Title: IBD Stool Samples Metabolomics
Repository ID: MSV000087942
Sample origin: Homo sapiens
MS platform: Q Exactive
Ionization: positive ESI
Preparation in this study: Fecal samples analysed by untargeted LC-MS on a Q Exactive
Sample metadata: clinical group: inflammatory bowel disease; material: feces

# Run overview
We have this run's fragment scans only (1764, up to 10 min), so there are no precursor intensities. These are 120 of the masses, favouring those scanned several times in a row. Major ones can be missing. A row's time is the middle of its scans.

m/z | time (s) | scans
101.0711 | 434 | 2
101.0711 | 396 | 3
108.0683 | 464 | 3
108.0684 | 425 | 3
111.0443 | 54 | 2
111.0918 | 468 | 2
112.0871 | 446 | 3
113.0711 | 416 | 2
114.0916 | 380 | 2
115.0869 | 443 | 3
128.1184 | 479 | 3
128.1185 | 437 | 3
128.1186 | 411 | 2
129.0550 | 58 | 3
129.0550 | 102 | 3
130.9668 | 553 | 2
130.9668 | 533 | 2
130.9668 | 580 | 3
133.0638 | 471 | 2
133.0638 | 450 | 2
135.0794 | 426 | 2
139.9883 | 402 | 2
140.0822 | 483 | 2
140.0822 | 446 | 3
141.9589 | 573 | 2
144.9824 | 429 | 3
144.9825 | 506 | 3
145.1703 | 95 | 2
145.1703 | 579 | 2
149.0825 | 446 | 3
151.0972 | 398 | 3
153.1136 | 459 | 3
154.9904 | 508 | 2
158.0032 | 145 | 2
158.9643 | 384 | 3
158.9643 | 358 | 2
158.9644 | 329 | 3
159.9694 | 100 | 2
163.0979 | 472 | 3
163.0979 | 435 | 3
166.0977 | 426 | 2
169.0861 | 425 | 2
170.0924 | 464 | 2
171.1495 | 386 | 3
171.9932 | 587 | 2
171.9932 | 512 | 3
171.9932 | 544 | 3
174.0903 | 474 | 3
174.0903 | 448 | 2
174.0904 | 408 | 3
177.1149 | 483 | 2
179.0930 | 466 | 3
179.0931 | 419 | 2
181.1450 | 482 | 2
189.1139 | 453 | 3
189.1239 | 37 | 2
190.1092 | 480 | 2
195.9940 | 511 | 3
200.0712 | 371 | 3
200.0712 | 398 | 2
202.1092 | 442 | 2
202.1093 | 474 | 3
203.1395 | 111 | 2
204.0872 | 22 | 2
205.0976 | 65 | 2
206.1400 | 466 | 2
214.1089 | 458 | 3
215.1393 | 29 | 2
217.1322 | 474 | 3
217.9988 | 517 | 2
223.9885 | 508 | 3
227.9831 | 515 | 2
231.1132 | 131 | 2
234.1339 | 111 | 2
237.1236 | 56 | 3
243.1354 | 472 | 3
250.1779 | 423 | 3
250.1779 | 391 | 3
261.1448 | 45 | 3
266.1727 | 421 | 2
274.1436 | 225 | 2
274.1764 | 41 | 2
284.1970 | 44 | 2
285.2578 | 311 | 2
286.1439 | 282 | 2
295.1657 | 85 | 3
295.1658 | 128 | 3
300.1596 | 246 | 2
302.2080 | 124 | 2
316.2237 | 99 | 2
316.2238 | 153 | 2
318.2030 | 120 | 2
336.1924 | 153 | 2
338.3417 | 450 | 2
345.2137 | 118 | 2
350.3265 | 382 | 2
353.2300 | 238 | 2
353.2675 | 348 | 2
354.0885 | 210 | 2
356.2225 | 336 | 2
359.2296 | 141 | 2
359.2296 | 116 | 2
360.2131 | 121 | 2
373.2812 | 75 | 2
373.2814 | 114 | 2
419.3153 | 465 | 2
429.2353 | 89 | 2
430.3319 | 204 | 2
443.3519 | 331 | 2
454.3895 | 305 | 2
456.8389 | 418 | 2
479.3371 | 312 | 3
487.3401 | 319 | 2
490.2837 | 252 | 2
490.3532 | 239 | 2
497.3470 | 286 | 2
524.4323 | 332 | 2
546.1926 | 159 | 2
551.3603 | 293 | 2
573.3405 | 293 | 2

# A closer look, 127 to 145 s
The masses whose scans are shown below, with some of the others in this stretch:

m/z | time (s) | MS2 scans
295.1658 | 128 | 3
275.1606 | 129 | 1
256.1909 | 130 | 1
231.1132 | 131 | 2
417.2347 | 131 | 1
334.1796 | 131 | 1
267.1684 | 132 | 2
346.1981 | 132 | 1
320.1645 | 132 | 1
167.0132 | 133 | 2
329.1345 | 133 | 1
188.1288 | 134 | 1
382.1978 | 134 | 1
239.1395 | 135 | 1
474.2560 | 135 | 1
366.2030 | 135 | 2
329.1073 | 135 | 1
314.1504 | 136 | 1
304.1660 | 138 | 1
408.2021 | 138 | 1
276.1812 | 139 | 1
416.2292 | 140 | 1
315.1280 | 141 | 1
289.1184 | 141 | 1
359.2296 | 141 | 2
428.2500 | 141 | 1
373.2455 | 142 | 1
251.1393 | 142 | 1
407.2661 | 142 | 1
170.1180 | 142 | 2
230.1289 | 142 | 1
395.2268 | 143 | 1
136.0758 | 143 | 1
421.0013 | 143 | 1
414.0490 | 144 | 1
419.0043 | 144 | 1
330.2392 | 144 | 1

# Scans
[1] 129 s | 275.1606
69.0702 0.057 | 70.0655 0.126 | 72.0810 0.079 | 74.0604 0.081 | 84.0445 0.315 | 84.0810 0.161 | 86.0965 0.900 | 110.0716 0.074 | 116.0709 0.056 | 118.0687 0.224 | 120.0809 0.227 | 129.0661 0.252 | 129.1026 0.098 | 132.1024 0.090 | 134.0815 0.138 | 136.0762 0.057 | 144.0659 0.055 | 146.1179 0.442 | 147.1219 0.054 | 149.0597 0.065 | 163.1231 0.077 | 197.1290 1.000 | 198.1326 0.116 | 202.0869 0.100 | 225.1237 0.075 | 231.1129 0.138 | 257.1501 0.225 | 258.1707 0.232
C12H23N2O5+; most likely C12H22N2O5 as [M+H]+. No structure assigned. Likely class: Carboxylic acids and derivatives.
Peak formulas, by exact mass: 69.0702: C5H9+; 70.0655: C4H8N+; 72.0810: C4H10N+; 74.0604: C3H8NO+; 84.0445: C4H6NO+; 84.0810: C5H10N+; 86.0965: C5H12N+; 116.0709: C5H10NO2+; 120.0809: C8H10N+; 129.0661: C5H9N2O2+; 129.1026: C6H13N2O+; 132.1024: C6H14NO2+; 134.0815: C5H12NO3+; 136.0762: C8H10NO+; 144.0659: C6H10NO3+; 146.1179: C7H16NO2+; 149.0597: C9H9O2+; 163.1231: C10H15N2+; 197.1290: C10H17N2O2+ (loss of C2H6O3); 225.1237: C11H17N2O3+; 257.1501: C12H21N2O4+ (loss of H2O)
Structure candidates for C12H22N2O5 [M+H]+, most likely first: COC(=O)C(CC(C)C)NC(=O)C(N)CCC(=O)O (in silico), p=18%; not listed, p=82%

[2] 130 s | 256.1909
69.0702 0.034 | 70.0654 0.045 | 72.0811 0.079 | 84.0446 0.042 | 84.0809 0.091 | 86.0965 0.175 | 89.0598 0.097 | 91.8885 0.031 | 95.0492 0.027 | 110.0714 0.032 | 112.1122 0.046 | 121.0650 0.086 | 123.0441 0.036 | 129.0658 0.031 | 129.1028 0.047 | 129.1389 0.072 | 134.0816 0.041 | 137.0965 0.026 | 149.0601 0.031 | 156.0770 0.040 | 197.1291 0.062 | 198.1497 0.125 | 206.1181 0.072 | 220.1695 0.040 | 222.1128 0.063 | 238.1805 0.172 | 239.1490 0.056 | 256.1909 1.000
The ion is C14H26NO3+.
Peak formulas, by exact mass: 69.0702: C5H9+; 70.0654: C4H8N+; 72.0811: C4H10N+; 84.0446: C4H6NO+; 84.0809: C5H10N+; 86.0965: C5H12N+; 95.0492: C6H7O+; 112.1122: C7H14N+; 121.0650: C8H9O+; 123.0441: C7H7O2+; 134.0816: C5H12NO3+; 137.0965: C9H13O+; 198.1497: C11H20NO2+ (loss of C3H6O); 220.1695: C14H22NO+ (loss of 2 H2O); 238.1805: C14H24NO2+ (loss of H2O); 256.1909: C14H26NO3+ precursor

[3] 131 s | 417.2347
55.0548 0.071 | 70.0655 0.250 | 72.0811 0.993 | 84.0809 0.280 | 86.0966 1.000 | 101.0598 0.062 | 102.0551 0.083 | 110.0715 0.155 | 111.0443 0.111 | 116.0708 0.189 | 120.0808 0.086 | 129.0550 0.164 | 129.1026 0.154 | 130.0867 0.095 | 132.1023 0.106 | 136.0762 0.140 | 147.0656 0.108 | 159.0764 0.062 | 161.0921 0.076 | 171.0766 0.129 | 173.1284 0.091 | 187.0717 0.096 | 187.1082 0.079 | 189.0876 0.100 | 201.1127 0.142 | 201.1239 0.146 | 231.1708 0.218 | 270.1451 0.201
C18H33N4O7+; most likely C18H32N4O7 as [M+H]+. No structure assigned.
Peak formulas, by exact mass: 55.0548: C4H7+; 70.0655: C4H8N+; 72.0811: C4H10N+; 84.0809: C5H10N+; 86.0966: C5H12N+; 101.0598: C5H9O2+; 102.0551: C4H8NO2+; 110.0715: C5H8N3+; 111.0443: C6H7O2+; 116.0708: C5H10NO2+; 120.0808: C8H10N+; 129.0550: C6H9O3+; 129.1026: C6H13N2O+; 130.0867: C6H12NO2+; 132.1023: C6H14NO2+; 136.0762: C8H10NO+; 147.0656: C6H11O4+; 159.0764: C6H11N2O3+; 161.0921: C6H13N2O3+; 171.0766: C7H11N2O3+; 173.1284: C8H17N2O2+; 187.0717: C7H11N2O4+; 187.1082: C8H15N2O3+; 189.0876: C7H13N2O4+; 201.1127: C10H17O4+; 201.1239: C9H17N2O3+; 231.1708: C11H23N2O3+; 270.1451: C12H20N3O4+

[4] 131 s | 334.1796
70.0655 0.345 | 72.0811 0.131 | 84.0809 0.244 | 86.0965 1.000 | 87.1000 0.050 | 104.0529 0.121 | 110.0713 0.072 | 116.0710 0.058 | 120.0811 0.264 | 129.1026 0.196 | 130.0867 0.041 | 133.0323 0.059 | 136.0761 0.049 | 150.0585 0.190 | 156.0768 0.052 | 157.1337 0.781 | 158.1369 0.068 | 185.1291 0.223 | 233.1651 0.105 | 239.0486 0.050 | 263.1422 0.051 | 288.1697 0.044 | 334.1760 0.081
C14H28N3O4S+; most likely C14H27N3O4S as [M+H]+. No structure assigned.
Peak formulas, by exact mass: 70.0655: C4H8N+; 72.0811: C4H10N+; 84.0809: C5H10N+; 86.0965: C5H12N+; 104.0529: C4H10NS+; 110.0713: C5H8N3+; 116.0710: C5H10NO2+; 120.0811: C8H10N+; 129.1026: C6H13N2O+; 130.0867: C6H12NO2+; 133.0323: C5H9O2S+; 136.0761: C8H10NO+; 150.0585: C5H12NO2S+; 156.0768: C6H10N3O2+; 157.1337: C8H17N2O+; 185.1291: C9H17N2O2+; 233.1651: C14H21N2O+; 263.1422: C11H23N2O3S+ (loss of C3H5NO)

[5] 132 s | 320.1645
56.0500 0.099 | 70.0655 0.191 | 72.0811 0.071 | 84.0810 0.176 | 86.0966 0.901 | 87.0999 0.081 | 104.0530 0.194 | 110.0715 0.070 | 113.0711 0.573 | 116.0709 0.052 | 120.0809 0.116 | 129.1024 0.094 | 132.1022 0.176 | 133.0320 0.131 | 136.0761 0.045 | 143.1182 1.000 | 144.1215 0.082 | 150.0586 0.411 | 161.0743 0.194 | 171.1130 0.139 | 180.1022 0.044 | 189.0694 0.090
C13H26N3O4S+; most likely C13H25N3O4S as [M+H]+. No structure assigned. Likely class: Carboxylic acids and derivatives.
Peak formulas, by exact mass: 56.0500: C3H6N+; 70.0655: C4H8N+; 72.0811: C4H10N+; 84.0810: C5H10N+; 86.0966: C5H12N+; 104.0530: C4H10NS+; 110.0715: C5H8N3+; 113.0711: C5H9N2O+; 116.0709: C5H10NO2+; 120.0809: C8H10N+; 129.1024: C6H13N2O+; 132.1022: C6H14NO2+; 133.0320: C5H9O2S+; 136.0761: C8H10NO+; 143.1182: C7H15N2O+; 150.0586: C5H12NO2S+; 161.0743: C6H13N2OS+; 171.1130: C8H15N2O2+; 180.1022: C10H14NO2+; 189.0694: C7H13N2O2S+
Structure candidates for C13H25N3O4S [M+H]+, most likely first: Gly-Leu-Met, CSCCC(NC(=O)C(CC(C)C)NC(=O)CN)C(=O)O, p=21%; Gly-Ile-Met, CCC(C)C(NC(=O)CN)C(=O)NC(CCSC)C(=O)O, p=4%; not listed, p=75%

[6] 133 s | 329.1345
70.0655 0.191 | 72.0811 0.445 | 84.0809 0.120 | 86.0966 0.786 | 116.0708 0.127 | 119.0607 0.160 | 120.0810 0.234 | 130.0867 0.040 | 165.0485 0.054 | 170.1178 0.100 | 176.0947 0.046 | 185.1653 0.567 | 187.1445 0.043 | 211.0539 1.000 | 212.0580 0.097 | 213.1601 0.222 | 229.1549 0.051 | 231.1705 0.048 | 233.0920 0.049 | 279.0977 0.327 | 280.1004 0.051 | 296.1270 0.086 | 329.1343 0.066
C14H21N2O7+; most likely C14H20N2O7 as [M+H]+. No structure assigned. A better scan would help confirm this.
Peak formulas, by exact mass: 70.0655: C4H8N+; 72.0811: C4H10N+; 84.0809: C5H10N+; 86.0966: C5H12N+; 116.0708: C5H10NO2+; 119.0607: C7H7N2+; 120.0810: C8H10N+; 130.0867: C6H12NO2+; 170.1178: C9H16NO2+; 213.1601: C11H21N2O2+; 229.1549: C11H21N2O3+ (loss of C3O4); 233.0920: C12H13N2O3+; 279.0977: C13H15N2O5+; 329.1343: C14H21N2O7+ precursor
Structure candidates for C14H20N2O7 [M+H]+, most likely first: COC1=C(NC(C(=O)O)C(C)O)C=C(CO)CC1=NCC(=O)O (in silico), p=9%; CC=C(NC1=C(OC)C(=NCC(=O)O)CC(O)(CO)C1)C(=O)O, p=7%; not listed, p=84%

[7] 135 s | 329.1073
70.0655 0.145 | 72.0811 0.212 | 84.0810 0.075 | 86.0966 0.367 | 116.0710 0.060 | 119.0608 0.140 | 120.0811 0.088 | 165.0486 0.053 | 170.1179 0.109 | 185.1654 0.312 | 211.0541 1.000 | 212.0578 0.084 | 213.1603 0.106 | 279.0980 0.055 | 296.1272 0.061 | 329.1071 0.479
Fragments with one fitting formula: 120.0811 C8H10N+, 119.0608 C7H7N2+, 116.0710 C5H10NO2+, 86.0966 C5H12N+, 84.0810 C5H10N+, 72.0811 C4H10N+, 70.0655 C4H8N+. Possible markers: 86.0966 (leucine or isoleucine immonium). No confident formula. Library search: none.

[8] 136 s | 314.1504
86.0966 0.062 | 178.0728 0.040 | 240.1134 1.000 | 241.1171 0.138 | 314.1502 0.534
Level 4: C17H19N3O3 | [M+H]+.
Peak formulas, by exact mass: 86.0966: C5H12N+; 240.1134: C14H14N3O+ (loss of C3H6O2); 314.1502: C17H20N3O3+ precursor

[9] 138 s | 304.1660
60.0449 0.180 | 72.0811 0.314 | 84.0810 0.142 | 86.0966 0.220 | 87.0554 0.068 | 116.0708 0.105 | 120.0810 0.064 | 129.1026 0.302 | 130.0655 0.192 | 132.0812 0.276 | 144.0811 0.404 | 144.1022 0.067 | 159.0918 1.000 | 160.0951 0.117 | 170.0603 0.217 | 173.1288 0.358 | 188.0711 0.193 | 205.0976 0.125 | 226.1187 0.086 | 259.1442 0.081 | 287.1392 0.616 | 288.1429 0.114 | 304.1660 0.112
Tentatively tryptophylvaline, CC(C)C(NC(=O)C(N)Cc1c[nH]c2ccccc12)C(=O)O or a related isomer (C16H21N3O3, [M+H]+). Likely class: Carboxylic acids and derivatives.
Peak formulas, by exact mass: 60.0449: C2H6NO+; 72.0811: C4H10N+; 84.0810: C5H10N+; 86.0966: C5H12N+; 87.0554: C3H7N2O+; 116.0708: C5H10NO2+; 120.0810: C8H10N+; 129.1026: C6H13N2O+; 130.0655: C9H8N+; 132.0812: C9H10N+; 144.0811: C10H10N+; 144.1022: C7H14NO2+; 159.0918: C10H11N2+; 170.0603: C11H8NO+; 173.1288: C8H17N2O2+; 188.0711: C11H10NO2+; 205.0976: C11H13N2O2+ (loss of C5H9NO); 226.1187: C10H16N3O3+ (loss of C6H6); 259.1442: C15H19N2O2+ (loss of CH3NO); 287.1392: C16H19N2O3+ (loss of NH3); 304.1660: C16H22N3O3+ precursor

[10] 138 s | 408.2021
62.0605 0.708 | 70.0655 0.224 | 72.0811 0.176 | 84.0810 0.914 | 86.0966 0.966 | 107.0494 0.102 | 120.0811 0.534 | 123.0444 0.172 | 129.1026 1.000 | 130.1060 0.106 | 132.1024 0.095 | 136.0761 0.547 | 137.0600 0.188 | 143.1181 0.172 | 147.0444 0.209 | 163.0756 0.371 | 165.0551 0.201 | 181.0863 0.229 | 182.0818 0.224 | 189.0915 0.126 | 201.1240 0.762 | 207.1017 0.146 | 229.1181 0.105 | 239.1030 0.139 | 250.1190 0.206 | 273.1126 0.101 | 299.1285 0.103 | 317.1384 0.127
C21H30NO7+; most likely C21H29NO7 as [M+H]+. No structure assigned.
Peak formulas, by exact mass: 62.0605: C2H8NO+; 70.0655: C4H8N+; 72.0811: C4H10N+; 84.0810: C5H10N+; 86.0966: C5H12N+; 107.0494: C7H7O+; 120.0811: C8H10N+; 123.0444: C7H7O2+; 132.1024: C6H14NO2+; 136.0761: C8H10NO+; 137.0600: C8H9O2+; 147.0444: C9H7O2+; 163.0756: C10H11O2+; 165.0551: C9H9O3+; 181.0863: C10H13O3+; 182.0818: C9H12NO3+; 189.0915: C12H13O2+; 207.1017: C12H15O3+; 273.1126: C16H17O4+; 299.1285: C18H19O4+; 317.1384: C18H21O5+ (loss of C3H9NO2)

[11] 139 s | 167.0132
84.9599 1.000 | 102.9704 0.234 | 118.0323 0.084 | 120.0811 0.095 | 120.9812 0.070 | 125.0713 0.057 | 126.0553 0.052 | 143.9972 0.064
Reads as calcium adduct ion (CaC5H7N2O2+).

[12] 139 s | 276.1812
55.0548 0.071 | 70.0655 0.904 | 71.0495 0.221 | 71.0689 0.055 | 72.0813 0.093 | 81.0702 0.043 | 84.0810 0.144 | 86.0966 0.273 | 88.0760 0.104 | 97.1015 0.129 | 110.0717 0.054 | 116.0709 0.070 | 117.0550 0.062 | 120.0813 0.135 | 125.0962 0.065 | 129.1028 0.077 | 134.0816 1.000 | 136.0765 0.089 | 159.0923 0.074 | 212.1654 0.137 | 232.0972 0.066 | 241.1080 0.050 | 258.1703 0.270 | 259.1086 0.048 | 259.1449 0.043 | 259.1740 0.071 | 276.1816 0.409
C13H26NO5+; most likely C13H25NO5 as [M+H]+. No structure assigned.
Peak formulas, by exact mass: 55.0548: C4H7+; 70.0655: C4H8N+; 71.0495: C4H7O+; 72.0813: C4H10N+; 81.0702: C6H9+; 84.0810: C5H10N+; 86.0966: C5H12N+; 88.0760: C4H10NO+; 97.1015: C7H13+; 116.0709: C5H10NO2+; 117.0550: C5H9O3+; 120.0813: C8H10N+; 125.0962: C8H13O+; 134.0816: C5H12NO3+; 136.0765: C8H10NO+; 212.1654: C12H22NO2+ (loss of CH2O2 + H2O); 258.1703: C13H24NO4+ (loss of H2O); 276.1816: C13H26NO5+ precursor

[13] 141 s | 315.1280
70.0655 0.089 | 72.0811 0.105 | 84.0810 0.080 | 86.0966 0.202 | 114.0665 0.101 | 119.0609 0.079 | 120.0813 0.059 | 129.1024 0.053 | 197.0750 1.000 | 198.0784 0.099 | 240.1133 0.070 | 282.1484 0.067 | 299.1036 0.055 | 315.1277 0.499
Fragments with one fitting formula: 129.1024 C6H13N2O+, 120.0813 C8H10N+, 119.0609 C7H7N2+, 114.0665 C4H8N3O+, 86.0966 C5H12N+, 84.0810 C5H10N+, 72.0811 C4H10N+, 70.0655 C4H8N+. Possible markers: 86.0966 (leucine or isoleucine immonium). Candidate ion formulas, none certain: C16H19N4OS+, score 0.46. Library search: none.

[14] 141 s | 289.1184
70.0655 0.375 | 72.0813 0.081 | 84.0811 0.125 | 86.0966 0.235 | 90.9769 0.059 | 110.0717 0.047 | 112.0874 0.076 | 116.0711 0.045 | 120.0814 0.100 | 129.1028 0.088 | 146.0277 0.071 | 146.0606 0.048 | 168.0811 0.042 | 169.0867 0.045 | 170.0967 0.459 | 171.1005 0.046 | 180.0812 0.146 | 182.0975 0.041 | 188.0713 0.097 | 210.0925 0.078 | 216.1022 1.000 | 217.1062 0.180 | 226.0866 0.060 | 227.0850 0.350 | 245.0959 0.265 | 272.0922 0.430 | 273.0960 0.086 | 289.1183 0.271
C15H17N2O4+; most likely C15H16N2O4 as [M+H]+. No structure assigned. Likely class: Harmala alkaloids.
Peak formulas, by exact mass: 70.0655: C4H8N+; 72.0813: C4H10N+; 84.0811: C5H10N+; 86.0966: C5H12N+; 116.0711: C5H10NO2+; 120.0814: C8H10N+; 146.0606: C9H8NO+; 168.0811: C12H10N+; 169.0867: C9H13O3+; 170.0967: C12H12N+; 180.0812: C13H10N+; 182.0975: C13H12N+; 188.0713: C11H10NO2+; 210.0925: C14H12NO+ (loss of CH5NO3); 216.1022: C13H14NO2+ (loss of C2H3NO2); 226.0866: C14H12NO2+ (loss of CH5NO2); 272.0922: C15H14NO4+ (loss of NH3); 289.1183: C15H17N2O4+ precursor
Structure candidates for C15H16N2O4 [M+H]+, most likely first: O=C(O)CCC1NC(C(=O)O)Cc2c1[nH]c1ccccc21, p=50%; O=C(O)CCC1(C(=O)O)NCCc2c1[nH]c1ccccc21, p=5%; not listed, p=45%

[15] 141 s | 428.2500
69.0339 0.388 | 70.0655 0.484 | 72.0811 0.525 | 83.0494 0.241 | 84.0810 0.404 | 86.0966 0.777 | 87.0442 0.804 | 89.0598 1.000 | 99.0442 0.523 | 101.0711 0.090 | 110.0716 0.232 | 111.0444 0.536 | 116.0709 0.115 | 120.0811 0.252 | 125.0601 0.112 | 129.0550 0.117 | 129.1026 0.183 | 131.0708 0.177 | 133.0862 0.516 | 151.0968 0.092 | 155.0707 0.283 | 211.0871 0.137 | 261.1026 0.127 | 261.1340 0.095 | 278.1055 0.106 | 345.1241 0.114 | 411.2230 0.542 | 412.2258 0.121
The ion is C18H38NO10+.
Peak formulas, by exact mass: 69.0339: C4H5O+; 83.0494: C5H7O+; 87.0442: C4H7O2+; 89.0598: C4H9O2+; 99.0442: C5H7O2+; 111.0444: C6H7O2+; 125.0601: C7H9O2+; 129.0550: C6H9O3+; 131.0708: C6H11O3+; 133.0862: C6H13O3+; 151.0968: C6H15O4+; 155.0707: C8H11O3+; 411.2230: C18H35O10+ (loss of NH3)

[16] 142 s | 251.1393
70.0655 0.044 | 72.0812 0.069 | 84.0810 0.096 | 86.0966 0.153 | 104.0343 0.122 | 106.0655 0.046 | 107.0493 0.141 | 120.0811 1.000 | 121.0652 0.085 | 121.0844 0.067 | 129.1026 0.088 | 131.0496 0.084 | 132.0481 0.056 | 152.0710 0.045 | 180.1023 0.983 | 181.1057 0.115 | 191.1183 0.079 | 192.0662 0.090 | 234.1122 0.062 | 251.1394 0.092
C13H19N2O3+; most likely C13H18N2O3 as [M+H]+. No structure assigned. Likely class: Carboxylic acids and derivatives.
Peak formulas, by exact mass: 70.0655: C4H8N+; 72.0812: C4H10N+; 84.0810: C5H10N+; 86.0966: C5H12N+; 104.0343: C3H6NO3+; 106.0655: C7H8N+; 107.0493: C7H7O+; 120.0811: C8H10N+; 121.0652: C8H9O+; 129.1026: C6H13N2O+; 131.0496: C9H7O+; 152.0710: C8H10NO2+ (loss of C5H9NO); 180.1023: C10H14NO2+ (loss of C3H5NO); 191.1183: C11H15N2O+ (loss of C2H4O2); 192.0662: C10H10NO3+ (loss of C3H9N); 234.1122: C13H16NO3+ (loss of NH3); 251.1394: C13H19N2O3+ precursor
Structure candidates for C13H18N2O3 [M+H]+, most likely first: COC(=O)C(Cc1ccccc1)NC(=O)C(C)N, p=18%; not listed, p=82%

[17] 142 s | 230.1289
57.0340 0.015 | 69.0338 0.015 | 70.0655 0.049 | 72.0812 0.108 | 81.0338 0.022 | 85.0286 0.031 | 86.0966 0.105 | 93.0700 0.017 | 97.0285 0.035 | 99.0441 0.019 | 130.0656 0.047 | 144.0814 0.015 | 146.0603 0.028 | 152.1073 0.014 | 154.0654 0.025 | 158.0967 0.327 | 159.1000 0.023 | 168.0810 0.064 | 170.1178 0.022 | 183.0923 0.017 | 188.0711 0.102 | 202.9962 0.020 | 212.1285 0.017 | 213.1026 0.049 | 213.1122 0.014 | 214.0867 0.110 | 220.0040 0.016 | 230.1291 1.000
C13H16N3O+; most likely C13H15N3O as [M+H]+. No structure assigned.
Peak formulas, by exact mass: 57.0340: C3H5O+; 69.0338: C4H5O+; 70.0655: C4H8N+; 72.0812: C4H10N+; 81.0338: C5H5O+; 86.0966: C5H12N+; 93.0700: C7H9+; 130.0656: C9H8N+; 144.0814: C10H10N+ (loss of C3H6N2O); 146.0603: C9H8NO+ (loss of C4H8N2); 152.1073: C9H14NO+ (loss of C4H2N2); 154.0654: C11H8N+ (loss of C2H8N2O); 158.0967: C11H12N+ (loss of C2H4N2O); 168.0810: C12H10N+ (loss of CH6N2O); 183.0923: C12H11N2+ (loss of CH5NO); 213.1026: C13H13N2O+ (loss of NH3); 230.1291: C13H16N3O+ precursor

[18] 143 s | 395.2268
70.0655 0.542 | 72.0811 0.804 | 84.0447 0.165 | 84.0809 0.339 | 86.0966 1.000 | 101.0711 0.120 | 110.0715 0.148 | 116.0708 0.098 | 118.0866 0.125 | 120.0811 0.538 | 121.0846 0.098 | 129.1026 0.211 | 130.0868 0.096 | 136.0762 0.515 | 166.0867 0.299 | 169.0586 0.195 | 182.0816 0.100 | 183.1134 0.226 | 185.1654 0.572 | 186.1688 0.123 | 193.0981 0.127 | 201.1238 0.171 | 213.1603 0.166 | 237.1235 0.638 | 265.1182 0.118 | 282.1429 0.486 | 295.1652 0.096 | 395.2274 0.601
Tentative composition C17H32N4NaO5+. Another ion of the same compound would help confirm this.
Peak formulas, by exact mass: 70.0655: C4H8N+; 72.0811: C4H10N+; 84.0447: C4H6NO+; 84.0809: C5H10N+; 86.0966: C5H12N+; 101.0711: C4H9N2O+; 110.0715: C5H8N3+; 116.0708: C5H10NO2+; 118.0866: C5H12NO2+; 120.0811: C8H10N+; 129.1026: C6H13N2O+; 130.0868: C6H12NO2+; 136.0762: C8H10NO+; 166.0867: C9H12NO2+; 169.0586: C5H10N2NaO3+; 182.0816: C9H12NO3+; 183.1134: C9H15N2O2+; 185.1654: C10H21N2O+; 193.0981: C10H13N2O2+; 201.1238: C9H17N2O3+; 213.1603: C11H21N2O2+; 237.1235: C12H17N2O3+; 282.1429: C11H21N3NaO4+; 295.1652: C15H23N2O4+; 395.2274: C17H32N4NaO5+ precursor

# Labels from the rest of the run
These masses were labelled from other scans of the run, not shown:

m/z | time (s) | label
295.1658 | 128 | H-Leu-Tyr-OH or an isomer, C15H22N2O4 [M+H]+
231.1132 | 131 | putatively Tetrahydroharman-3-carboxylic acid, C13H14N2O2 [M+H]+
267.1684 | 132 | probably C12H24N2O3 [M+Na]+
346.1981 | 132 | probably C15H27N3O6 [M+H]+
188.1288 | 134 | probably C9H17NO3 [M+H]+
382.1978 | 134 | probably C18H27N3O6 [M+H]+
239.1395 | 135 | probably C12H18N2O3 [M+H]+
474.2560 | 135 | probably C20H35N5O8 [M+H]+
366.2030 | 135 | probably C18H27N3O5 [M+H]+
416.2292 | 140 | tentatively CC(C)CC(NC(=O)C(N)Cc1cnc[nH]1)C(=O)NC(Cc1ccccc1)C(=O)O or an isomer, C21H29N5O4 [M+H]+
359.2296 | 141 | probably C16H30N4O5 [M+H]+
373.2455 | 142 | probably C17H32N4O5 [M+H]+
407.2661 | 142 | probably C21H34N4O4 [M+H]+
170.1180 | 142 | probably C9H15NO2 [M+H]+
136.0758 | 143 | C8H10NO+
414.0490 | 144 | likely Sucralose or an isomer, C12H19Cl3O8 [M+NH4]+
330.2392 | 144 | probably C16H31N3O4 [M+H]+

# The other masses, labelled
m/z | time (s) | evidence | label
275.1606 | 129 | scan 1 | probably C12H22N2O5 [M+H]+
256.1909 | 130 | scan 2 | C14H26NO3+
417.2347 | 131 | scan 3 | probably C18H32N4O7 [M+H]+
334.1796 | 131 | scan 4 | probably C14H27N3O4S [M+H]+
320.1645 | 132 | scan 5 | probably C13H25N3O4S [M+H]+
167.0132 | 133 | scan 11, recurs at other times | probably a calcium adduct ion (perhaps background, or a peak's tail)
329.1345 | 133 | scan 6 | probably C14H20N2O7 [M+H]+
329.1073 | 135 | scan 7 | not assigned
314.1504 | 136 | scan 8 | probably C17H19N3O3 [M+H]+
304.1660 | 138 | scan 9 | tentatively tryptophylvaline or an isomer, C16H21N3O3 [M+H]+
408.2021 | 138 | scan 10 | probably C21H29NO7 [M+H]+
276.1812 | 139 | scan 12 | probably C13H25NO5 [M+H]+
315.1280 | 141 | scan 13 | not assigned
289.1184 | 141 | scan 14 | probably C15H16N2O4 [M+H]+
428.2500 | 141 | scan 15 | C18H38NO10+, in a PEG-type series, so probably a contaminant
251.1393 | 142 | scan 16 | probably C13H18N2O3 [M+H]+
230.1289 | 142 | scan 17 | probably C13H15N3O [M+H]+
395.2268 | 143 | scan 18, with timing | probably [M+Na]+ of the molecule that gives 373.2455 (C17H32N4O5)
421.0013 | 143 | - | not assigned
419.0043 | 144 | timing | probably [M+Na]+ of the molecule that gives 414.0490 (likely Sucralose or an isomer)

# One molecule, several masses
- At 142 s, 2 masses probably come from one molecule, C17H32N4O5: 373.2455 [M+H]+ and 395.2268 [M+Na]+.
- At 144 s, 2 masses probably come from one molecule, likely Sucralose or an isomer (C12H19Cl3O8): 414.0490 [M+NH4]+ and 419.0043 [M+Na]+.